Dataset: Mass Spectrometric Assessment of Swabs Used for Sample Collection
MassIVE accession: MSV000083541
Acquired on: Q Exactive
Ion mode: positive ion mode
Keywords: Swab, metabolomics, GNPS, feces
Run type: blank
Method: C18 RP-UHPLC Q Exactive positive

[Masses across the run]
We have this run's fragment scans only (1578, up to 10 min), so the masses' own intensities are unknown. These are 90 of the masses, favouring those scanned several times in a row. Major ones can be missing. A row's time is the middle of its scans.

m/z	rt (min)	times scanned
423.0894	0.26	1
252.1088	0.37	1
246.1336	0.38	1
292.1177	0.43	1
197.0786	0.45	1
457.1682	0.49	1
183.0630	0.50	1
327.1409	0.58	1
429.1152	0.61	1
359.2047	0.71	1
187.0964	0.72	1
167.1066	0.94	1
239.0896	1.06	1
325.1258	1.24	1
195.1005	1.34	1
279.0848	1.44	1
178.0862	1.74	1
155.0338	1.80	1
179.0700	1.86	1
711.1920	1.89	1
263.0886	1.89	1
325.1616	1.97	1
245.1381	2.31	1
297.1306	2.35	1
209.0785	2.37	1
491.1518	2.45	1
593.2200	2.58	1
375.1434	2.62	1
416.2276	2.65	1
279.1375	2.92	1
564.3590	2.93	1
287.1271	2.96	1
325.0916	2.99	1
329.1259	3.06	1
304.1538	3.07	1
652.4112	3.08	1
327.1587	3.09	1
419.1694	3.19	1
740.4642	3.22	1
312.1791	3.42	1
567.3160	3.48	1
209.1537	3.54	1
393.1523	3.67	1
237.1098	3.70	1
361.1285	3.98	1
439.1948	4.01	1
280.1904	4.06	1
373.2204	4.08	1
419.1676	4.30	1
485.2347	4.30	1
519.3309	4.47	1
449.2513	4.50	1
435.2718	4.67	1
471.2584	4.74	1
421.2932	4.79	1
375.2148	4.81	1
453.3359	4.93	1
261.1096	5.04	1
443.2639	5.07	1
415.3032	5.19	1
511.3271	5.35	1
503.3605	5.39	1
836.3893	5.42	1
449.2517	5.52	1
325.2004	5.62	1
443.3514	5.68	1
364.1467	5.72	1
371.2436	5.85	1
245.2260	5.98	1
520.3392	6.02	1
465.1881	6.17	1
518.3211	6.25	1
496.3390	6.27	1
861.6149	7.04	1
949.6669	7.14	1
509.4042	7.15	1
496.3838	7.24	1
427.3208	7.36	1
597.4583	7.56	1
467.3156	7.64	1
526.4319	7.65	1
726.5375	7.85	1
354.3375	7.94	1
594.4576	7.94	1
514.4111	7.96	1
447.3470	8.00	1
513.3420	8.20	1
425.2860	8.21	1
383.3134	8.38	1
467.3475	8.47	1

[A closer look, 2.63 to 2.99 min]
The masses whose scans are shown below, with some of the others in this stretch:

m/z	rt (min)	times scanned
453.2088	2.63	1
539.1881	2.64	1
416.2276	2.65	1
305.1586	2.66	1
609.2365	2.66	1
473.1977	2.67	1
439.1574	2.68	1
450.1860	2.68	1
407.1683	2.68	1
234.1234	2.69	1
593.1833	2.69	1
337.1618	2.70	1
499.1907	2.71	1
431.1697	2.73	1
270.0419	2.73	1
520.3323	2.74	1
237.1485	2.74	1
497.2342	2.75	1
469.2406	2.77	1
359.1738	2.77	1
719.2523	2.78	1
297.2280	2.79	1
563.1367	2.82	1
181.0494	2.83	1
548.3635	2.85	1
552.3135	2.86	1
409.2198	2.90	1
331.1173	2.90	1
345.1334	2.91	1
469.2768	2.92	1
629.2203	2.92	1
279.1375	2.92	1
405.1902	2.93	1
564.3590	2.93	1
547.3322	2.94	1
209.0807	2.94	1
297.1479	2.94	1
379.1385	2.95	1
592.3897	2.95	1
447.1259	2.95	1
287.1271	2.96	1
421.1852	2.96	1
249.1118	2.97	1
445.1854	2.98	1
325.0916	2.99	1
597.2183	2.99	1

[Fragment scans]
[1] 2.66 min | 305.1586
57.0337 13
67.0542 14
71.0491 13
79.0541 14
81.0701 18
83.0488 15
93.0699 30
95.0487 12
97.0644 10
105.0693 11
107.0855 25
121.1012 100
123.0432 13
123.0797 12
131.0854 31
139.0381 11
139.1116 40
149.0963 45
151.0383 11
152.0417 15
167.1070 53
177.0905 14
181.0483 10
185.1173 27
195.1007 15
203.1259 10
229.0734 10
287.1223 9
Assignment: Likely formula C14H24O7 ([M+H]+, ion C14H25O7+). Estimated probability 0.79.
Peaks:
- 185.1173 = C10H17O3+
- 177.0905 = C11H13O2+
- 167.1070 = C10H15O2+
- 151.0383 = C8H7O3+
- 149.0963 = C10H13O+
- 139.1116 = C9H15O+
- 139.0381 = C7H7O3+
- 131.0854 = C10H11+
- 123.0797 = C8H11O+
- 123.0432 = C7H7O2+
- 121.1012 = C9H13+
- 107.0855 = C8H11+
- 105.0693 = C8H9+
- 97.0644 = C6H9O+
- 95.0487 = C6H7O+
- 93.0699 = C7H9+
- 83.0488 = C5H7O+
- 81.0701 = C6H9+
- 79.0541 = C6H7+
- 71.0491 = C4H7O+
- 67.0542 = C5H7+
- 57.0337 = C3H5O+

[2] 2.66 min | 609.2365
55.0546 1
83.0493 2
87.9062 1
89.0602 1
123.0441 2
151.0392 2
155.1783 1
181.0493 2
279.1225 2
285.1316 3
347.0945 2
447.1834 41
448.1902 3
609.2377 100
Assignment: Ion formula probably C24H42NaO16+. This scan alone may not settle the call. Estimated probability 0.77.
Peaks:
- 609.2377 = C24H42NaO16+ precursor
- 447.1834 = C18H32NaO11+
- 285.1316 = C12H22NaO6+
- 279.1225 = C15H19O5+
- 181.0493 = C9H9O4+
- 151.0392 = C8H7O3+
- 123.0441 = C7H7O2+
- 83.0493 = C5H7O+

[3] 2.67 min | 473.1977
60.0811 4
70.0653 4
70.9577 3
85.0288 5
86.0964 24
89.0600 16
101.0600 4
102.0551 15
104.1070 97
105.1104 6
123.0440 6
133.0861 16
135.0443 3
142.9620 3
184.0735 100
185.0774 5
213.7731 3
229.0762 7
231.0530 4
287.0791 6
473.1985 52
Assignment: Low-mass fragments fit 133.0861 C6H13O3+, 123.0440 C7H7O2+, 104.1070 C5H14NO+, 102.0551 C4H8NO2+, 89.0600 C4H9O2+, 86.0964 C5H12N+. Possible markers: 133.0861 (polyethylene glycol unit), 104.1070 (choline), 89.0600 (polyethylene glycol unit). No confident formula. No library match.

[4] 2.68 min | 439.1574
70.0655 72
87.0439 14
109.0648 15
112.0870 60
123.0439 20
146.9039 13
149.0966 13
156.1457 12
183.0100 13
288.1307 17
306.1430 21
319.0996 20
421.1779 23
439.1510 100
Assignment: Low-mass fragments fit 149.0966 C10H13O+, 123.0439 C7H7O2+, 112.0870 C5H10N3+, 109.0648 C7H9O+, 87.0439 C4H7O2+, 70.0655 C4H8N+. Possible markers: 70.0655 (proline immonium). No confident formula. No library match.

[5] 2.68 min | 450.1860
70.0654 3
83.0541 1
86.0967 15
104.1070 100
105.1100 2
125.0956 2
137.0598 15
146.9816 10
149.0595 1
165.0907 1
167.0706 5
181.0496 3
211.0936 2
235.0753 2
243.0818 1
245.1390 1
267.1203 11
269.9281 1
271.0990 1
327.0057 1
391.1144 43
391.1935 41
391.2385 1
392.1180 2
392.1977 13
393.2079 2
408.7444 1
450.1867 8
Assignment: Probably LPC 9:1;O2, C17H34NO9P, as [M+Na]+. Estimated probability 0.89.
Peaks:
- 450.1867 = C17H34NNaO9P+ precursor
- 391.1144 = C14H25NaO9P+
- 267.1203 = C12H20NaO5+
- 167.0706 = C9H11O3+
- 146.9816 = C2H5NaO4P+
- 137.0598 = C8H9O2+
- 104.1070 = C5H14NO+
- 86.0967 = C5H12N+

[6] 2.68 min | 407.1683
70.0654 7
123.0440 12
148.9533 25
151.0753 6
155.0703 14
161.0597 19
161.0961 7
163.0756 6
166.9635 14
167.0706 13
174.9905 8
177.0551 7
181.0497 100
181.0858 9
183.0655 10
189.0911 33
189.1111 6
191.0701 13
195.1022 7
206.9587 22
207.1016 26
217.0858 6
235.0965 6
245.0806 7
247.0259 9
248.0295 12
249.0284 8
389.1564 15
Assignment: Likely formula C21H26O8 ([M+H]+, ion C21H27O8+). Estimated probability 0.93.
Peaks:
- 245.0806 = C14H13O4+
- 235.0965 = C13H15O4+
- 217.0858 = C13H13O3+
- 207.1016 = C12H15O3+
- 195.1022 = C11H15O3+
- 191.0701 = C11H11O3+
- 189.0911 = C12H13O2+
- 183.0655 = C9H11O4+
- 181.0858 = C10H13O3+
- 181.0497 = C9H9O4+
- 177.0551 = C10H9O3+
- 167.0706 = C9H11O3+
- 163.0756 = C10H11O2+
- 161.0961 = C11H13O+
- 161.0597 = C10H9O2+
- 155.0703 = C8H11O3+
- 151.0753 = C9H11O2+
- 123.0440 = C7H7O2+

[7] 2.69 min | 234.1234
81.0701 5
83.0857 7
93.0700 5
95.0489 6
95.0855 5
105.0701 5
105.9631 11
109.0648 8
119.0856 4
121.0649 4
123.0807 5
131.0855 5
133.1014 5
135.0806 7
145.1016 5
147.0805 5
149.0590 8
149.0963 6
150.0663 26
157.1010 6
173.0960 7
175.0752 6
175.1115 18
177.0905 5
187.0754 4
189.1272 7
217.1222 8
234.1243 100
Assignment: Low-mass fragments fit 157.1010 C12H13+, 149.0963 C10H13O+, 135.0806 C9H11O+, 133.1014 C10H13+, 131.0855 C10H11+, 123.0807 C8H11O+, 121.0649 C8H9O+, 119.0856 C9H11+, 109.0648 C7H9O+, 105.0701 C8H9+, 95.0855 C7H11+, 95.0489 C6H7O+, 93.0700 C7H9+, 83.0857 C6H11+, 81.0701 C6H9+. No confident formula. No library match.

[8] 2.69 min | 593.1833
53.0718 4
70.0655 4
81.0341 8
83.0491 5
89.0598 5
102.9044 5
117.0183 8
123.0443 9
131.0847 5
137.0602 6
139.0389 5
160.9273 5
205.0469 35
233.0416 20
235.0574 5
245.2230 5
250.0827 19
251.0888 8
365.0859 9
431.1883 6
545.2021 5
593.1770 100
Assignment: Low-mass fragments fit 139.0389 C7H7O3+, 137.0602 C8H9O2+, 123.0443 C7H7O2+, 117.0183 C4H5O4+, 89.0598 C4H9O2+, 83.0491 C5H7O+, 81.0341 C5H5O+, 70.0655 C4H8N+. Possible markers: 89.0598 (polyethylene glycol unit). No confident formula. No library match.

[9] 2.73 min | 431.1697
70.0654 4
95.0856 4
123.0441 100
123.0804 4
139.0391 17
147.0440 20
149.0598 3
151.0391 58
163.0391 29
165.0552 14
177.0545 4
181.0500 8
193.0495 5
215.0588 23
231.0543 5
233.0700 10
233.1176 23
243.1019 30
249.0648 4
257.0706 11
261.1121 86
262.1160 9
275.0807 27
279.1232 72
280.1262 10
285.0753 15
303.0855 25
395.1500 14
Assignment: Likely formula C23H26O8 ([M+H]+, ion C23H27O8+). Estimated probability 0.93.
Peaks:
- 395.1500 = C23H23O6+
- 303.0855 = C16H15O6+
- 285.0753 = C16H13O5+
- 279.1232 = C15H19O5+
- 261.1121 = C15H17O4+
- 243.1019 = C15H15O3+
- 233.1176 = C14H17O3+
- 193.0495 = C10H9O4+
- 181.0500 = C9H9O4+
- 165.0552 = C9H9O3+
- 163.0391 = C9H7O3+
- 151.0391 = C8H7O3+
- 147.0440 = C9H7O2+
- 139.0391 = C7H7O3+
- 123.0804 = C8H11O+
- 123.0441 = C7H7O2+

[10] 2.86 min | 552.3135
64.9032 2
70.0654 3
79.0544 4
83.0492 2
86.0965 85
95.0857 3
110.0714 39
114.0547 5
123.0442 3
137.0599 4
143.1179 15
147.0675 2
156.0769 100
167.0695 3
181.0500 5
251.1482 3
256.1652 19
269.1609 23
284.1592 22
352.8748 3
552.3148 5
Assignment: Ion formula C25H42N7O7+; adduct and structure open. Estimated probability 0.99.
Peaks:
- 552.3148 = C25H42N7O7+ precursor
- 284.1592 = C11H20N6O3+•
- 269.1609 = C12H21N4O3+
- 256.1652 = C12H22N3O3+
- 156.0769 = C6H10N3O2+
- 143.1179 = C7H15N2O+
- 114.0547 = C5H8NO2+
- 110.0714 = C5H8N3+
- 86.0965 = C5H12N+

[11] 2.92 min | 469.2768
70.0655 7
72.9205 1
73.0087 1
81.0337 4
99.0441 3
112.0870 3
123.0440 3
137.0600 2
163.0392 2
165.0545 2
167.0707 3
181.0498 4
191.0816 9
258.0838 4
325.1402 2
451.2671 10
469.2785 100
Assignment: [M+H]+ of C21H36N6O6; best candidate, uncertain: O=C(O)CCCCCNc1nc(NCCCCCC(=O)O)nc(NCCCCCC(=O)O)n1. Estimated probability 0.61.
Peaks:
- 469.2785 = C21H37N6O6+ precursor
- 451.2671 = C21H35N6O5+
- 325.1402 = C15H21N2O6+
- 258.0838 = C8H12N5O5+
- 191.0816 = C10H11N2O2+
- 181.0498 = C9H9O4+
- 167.0707 = C9H11O3+
- 165.0545 = C9H9O3+
- 163.0392 = C9H7O3+
- 137.0600 = C8H9O2+
- 123.0440 = C7H7O2+
- 112.0870 = C5H10N3+
- 99.0441 = C5H7O2+
- 81.0337 = C5H5O+
- 70.0655 = C4H8N+
Structure candidates for C21H36N6O6 [M+H]+, most likely first:
- 61% O=C(O)CCCCCNc1nc(NCCCCCC(=O)O)nc(NCCCCCC(=O)O)n1
- 39% none of these

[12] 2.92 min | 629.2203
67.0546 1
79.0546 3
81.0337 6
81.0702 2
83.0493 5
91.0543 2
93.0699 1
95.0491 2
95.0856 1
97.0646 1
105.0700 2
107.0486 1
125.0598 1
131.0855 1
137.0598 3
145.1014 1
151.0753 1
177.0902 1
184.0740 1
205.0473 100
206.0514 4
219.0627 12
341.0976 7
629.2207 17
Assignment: Likely formula C30H38O13 ([M+Na]+, ion C30H38NaO13+). Estimated probability 0.74.
Peaks:
- 629.2207 = C30H38NaO13+ precursor
- 219.0627 = C10H12NaO4+
- 205.0473 = C9H10NaO4+
- 83.0493 = C5H7O+
- 81.0337 = C5H5O+

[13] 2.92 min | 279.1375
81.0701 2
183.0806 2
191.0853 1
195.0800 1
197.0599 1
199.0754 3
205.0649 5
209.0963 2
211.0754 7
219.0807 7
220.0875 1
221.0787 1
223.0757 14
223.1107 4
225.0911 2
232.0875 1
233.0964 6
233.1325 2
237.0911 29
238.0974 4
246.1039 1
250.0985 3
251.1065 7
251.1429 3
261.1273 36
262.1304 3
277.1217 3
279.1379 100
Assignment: Likely formula C19H18O2 ([M+H]+, ion C19H19O2+). Estimated probability 0.79.
Peaks:
- 279.1379 = C19H19O2+ precursor
- 261.1273 = C19H17O+
- 251.1429 = C18H19O+
- 251.1065 = C17H15O2+
- 237.0911 = C16H13O2+
- 233.1325 = C18H17+
- 233.0964 = C17H13O+
- 225.0911 = C15H13O2+
- 223.0757 = C15H11O2+
- 219.0807 = C16H11O+
- 211.0754 = C14H11O2+
- 209.0963 = C15H13O+
- 205.0649 = C15H9O+
- 199.0754 = C13H11O2+
- 197.0599 = C13H9O2+
- 191.0853 = C15H11+
- 183.0806 = C13H11O+
- 81.0701 = C6H9+

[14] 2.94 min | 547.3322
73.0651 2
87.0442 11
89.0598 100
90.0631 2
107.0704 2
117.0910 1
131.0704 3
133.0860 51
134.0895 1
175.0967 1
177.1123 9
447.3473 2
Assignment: Likely dodecaethylene glycol, OCCOCCOCCOCCOCCOCCOCCOCCOCCOCCOCCOCCO or a close isomer (C24H50O13, [M+H]+). Estimated probability 0.82.
Peaks:
- 177.1123 = C8H17O4+
- 133.0860 = C6H13O3+
- 89.0598 = C4H9O2+
- 87.0442 = C4H7O2+
Structure candidates for C24H50O13 [M+H]+, most likely first:
- 42% dodecaethylene glycol, OCCOCCOCCOCCOCCOCCOCCOCCOCCOCCOCCOCCO
- 58% none of these

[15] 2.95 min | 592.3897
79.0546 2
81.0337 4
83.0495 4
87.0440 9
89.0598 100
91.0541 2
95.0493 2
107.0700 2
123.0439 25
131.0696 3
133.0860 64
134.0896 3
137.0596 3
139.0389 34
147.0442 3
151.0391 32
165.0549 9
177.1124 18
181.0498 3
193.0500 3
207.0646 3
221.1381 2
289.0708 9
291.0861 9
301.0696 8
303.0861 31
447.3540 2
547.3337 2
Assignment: Likely formula C26H54O13 ([M+NH4]+, ion C26H58NO13+). Estimated probability 0.83. Likely class: Organooxygen compounds.
Peaks:
- 177.1124 = C8H17O4+
- 165.0549 = C9H9O3+
- 151.0391 = C8H7O3+
- 139.0389 = C7H7O3+
- 133.0860 = C6H13O3+
- 123.0439 = C7H7O2+
- 89.0598 = C4H9O2+
- 87.0440 = C4H7O2+

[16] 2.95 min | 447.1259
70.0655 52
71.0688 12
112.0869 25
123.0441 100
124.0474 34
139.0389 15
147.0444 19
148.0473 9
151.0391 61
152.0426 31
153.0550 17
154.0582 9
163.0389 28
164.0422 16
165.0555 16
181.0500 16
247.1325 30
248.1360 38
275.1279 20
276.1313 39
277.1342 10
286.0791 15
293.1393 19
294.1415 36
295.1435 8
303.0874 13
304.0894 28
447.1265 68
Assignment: Low-mass fragments fit 153.0550 C8H9O3+, 139.0389 C7H7O3+, 123.0441 C7H7O2+, 112.0869 C5H10N3+, 70.0655 C4H8N+. Possible markers: 70.0655 (proline immonium). No confident formula. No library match.

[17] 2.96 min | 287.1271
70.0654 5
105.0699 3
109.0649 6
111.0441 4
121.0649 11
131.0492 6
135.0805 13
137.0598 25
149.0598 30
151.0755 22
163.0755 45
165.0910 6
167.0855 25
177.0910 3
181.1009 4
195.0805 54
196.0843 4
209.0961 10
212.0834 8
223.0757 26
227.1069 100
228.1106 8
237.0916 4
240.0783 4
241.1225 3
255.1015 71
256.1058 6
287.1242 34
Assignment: Ion formula C17H19O4+; adduct and structure open. Estimated probability 1.00.
Peaks:
- 255.1015 = C16H15O3+
- 237.0916 = C16H13O2+
- 227.1069 = C15H15O2+
- 223.0757 = C15H11O2+
- 209.0961 = C15H13O+
- 195.0805 = C14H11O+
- 167.0855 = C13H11+
- 165.0910 = C10H13O2+
- 163.0755 = C10H11O2+
- 151.0755 = C9H11O2+
- 149.0598 = C9H9O2+
- 137.0598 = C8H9O2+
- 135.0805 = C9H11O+
- 131.0492 = C9H7O+
- 121.0649 = C8H9O+
- 109.0649 = C7H9O+

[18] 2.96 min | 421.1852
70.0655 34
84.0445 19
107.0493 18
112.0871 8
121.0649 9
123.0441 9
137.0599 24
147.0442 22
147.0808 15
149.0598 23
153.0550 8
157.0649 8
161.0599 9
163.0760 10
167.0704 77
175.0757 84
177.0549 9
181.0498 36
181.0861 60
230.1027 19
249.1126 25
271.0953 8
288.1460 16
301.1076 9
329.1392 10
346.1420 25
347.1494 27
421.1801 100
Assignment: Low-mass fragments fit 153.0550 C8H9O3+, 123.0441 C7H7O2+, 121.0649 C8H9O+, 112.0871 C5H10N3+, 107.0493 C7H7O+, 84.0445 C4H6NO+, 70.0655 C4H8N+. Possible markers: 84.0445 (glutamate or glutamine fragment), 70.0655 (proline immonium). No confident formula. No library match.

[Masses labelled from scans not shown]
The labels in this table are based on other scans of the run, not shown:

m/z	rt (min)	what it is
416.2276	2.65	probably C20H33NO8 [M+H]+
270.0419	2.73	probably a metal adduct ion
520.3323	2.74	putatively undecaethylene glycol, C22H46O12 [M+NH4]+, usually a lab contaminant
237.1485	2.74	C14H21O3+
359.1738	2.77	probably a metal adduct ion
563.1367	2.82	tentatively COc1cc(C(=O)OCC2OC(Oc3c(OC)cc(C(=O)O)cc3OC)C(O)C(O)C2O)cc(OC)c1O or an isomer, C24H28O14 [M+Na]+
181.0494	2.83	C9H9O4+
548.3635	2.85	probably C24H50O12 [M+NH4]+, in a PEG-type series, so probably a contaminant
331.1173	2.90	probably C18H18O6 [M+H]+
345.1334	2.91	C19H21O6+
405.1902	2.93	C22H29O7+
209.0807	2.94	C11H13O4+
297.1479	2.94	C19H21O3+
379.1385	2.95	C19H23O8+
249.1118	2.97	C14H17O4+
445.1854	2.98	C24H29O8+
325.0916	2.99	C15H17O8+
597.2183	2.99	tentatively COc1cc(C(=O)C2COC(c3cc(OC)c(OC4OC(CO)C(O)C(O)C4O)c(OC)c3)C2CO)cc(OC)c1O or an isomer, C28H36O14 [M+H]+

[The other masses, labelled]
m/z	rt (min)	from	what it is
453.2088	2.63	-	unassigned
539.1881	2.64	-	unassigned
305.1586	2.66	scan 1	probably C14H24O7 [M+H]+
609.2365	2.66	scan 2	tentatively C24H42NaO16+
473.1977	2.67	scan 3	unassigned
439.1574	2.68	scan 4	unassigned
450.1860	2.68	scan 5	likely LPC 9:1;O2, C17H34NO9P [M+Na]+
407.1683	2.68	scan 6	probably C21H26O8 [M+H]+
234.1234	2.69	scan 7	unassigned
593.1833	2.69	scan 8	unassigned
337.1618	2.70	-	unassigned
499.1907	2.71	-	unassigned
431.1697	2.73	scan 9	probably C23H26O8 [M+H]+
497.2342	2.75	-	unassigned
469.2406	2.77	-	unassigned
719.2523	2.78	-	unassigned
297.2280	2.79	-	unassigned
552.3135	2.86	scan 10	C25H42N7O7+
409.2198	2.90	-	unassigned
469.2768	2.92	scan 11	tentatively O=C(O)CCCCCNc1nc(NCCCCCC(=O)O)nc(NCCCCCC(=O)O)n1, C21H36N6O6 [M+H]+, usually a lab contaminant
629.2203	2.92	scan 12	probably C30H38O13 [M+Na]+
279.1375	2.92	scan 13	probably C19H18O2 [M+H]+
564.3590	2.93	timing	probably [M+NH4]+ of the molecule that gives 547.3322 (likely dodecaethylene glycol or an isomer), usually a lab contaminant
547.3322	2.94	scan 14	likely dodecaethylene glycol or an isomer, C24H50O13 [M+H]+, usually a lab contaminant
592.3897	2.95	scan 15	probably C26H54O13 [M+NH4]+, in a PEG-type series, so probably a contaminant
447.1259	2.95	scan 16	unassigned
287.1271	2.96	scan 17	C17H19O4+
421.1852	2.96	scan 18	unassigned

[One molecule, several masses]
- At 2.94 min, 2 masses probably come from one molecule, likely dodecaethylene glycol or an isomer (C24H50O13), usually a lab contaminant: 547.3322 [M+H]+ and 564.3590 [M+NH4]+.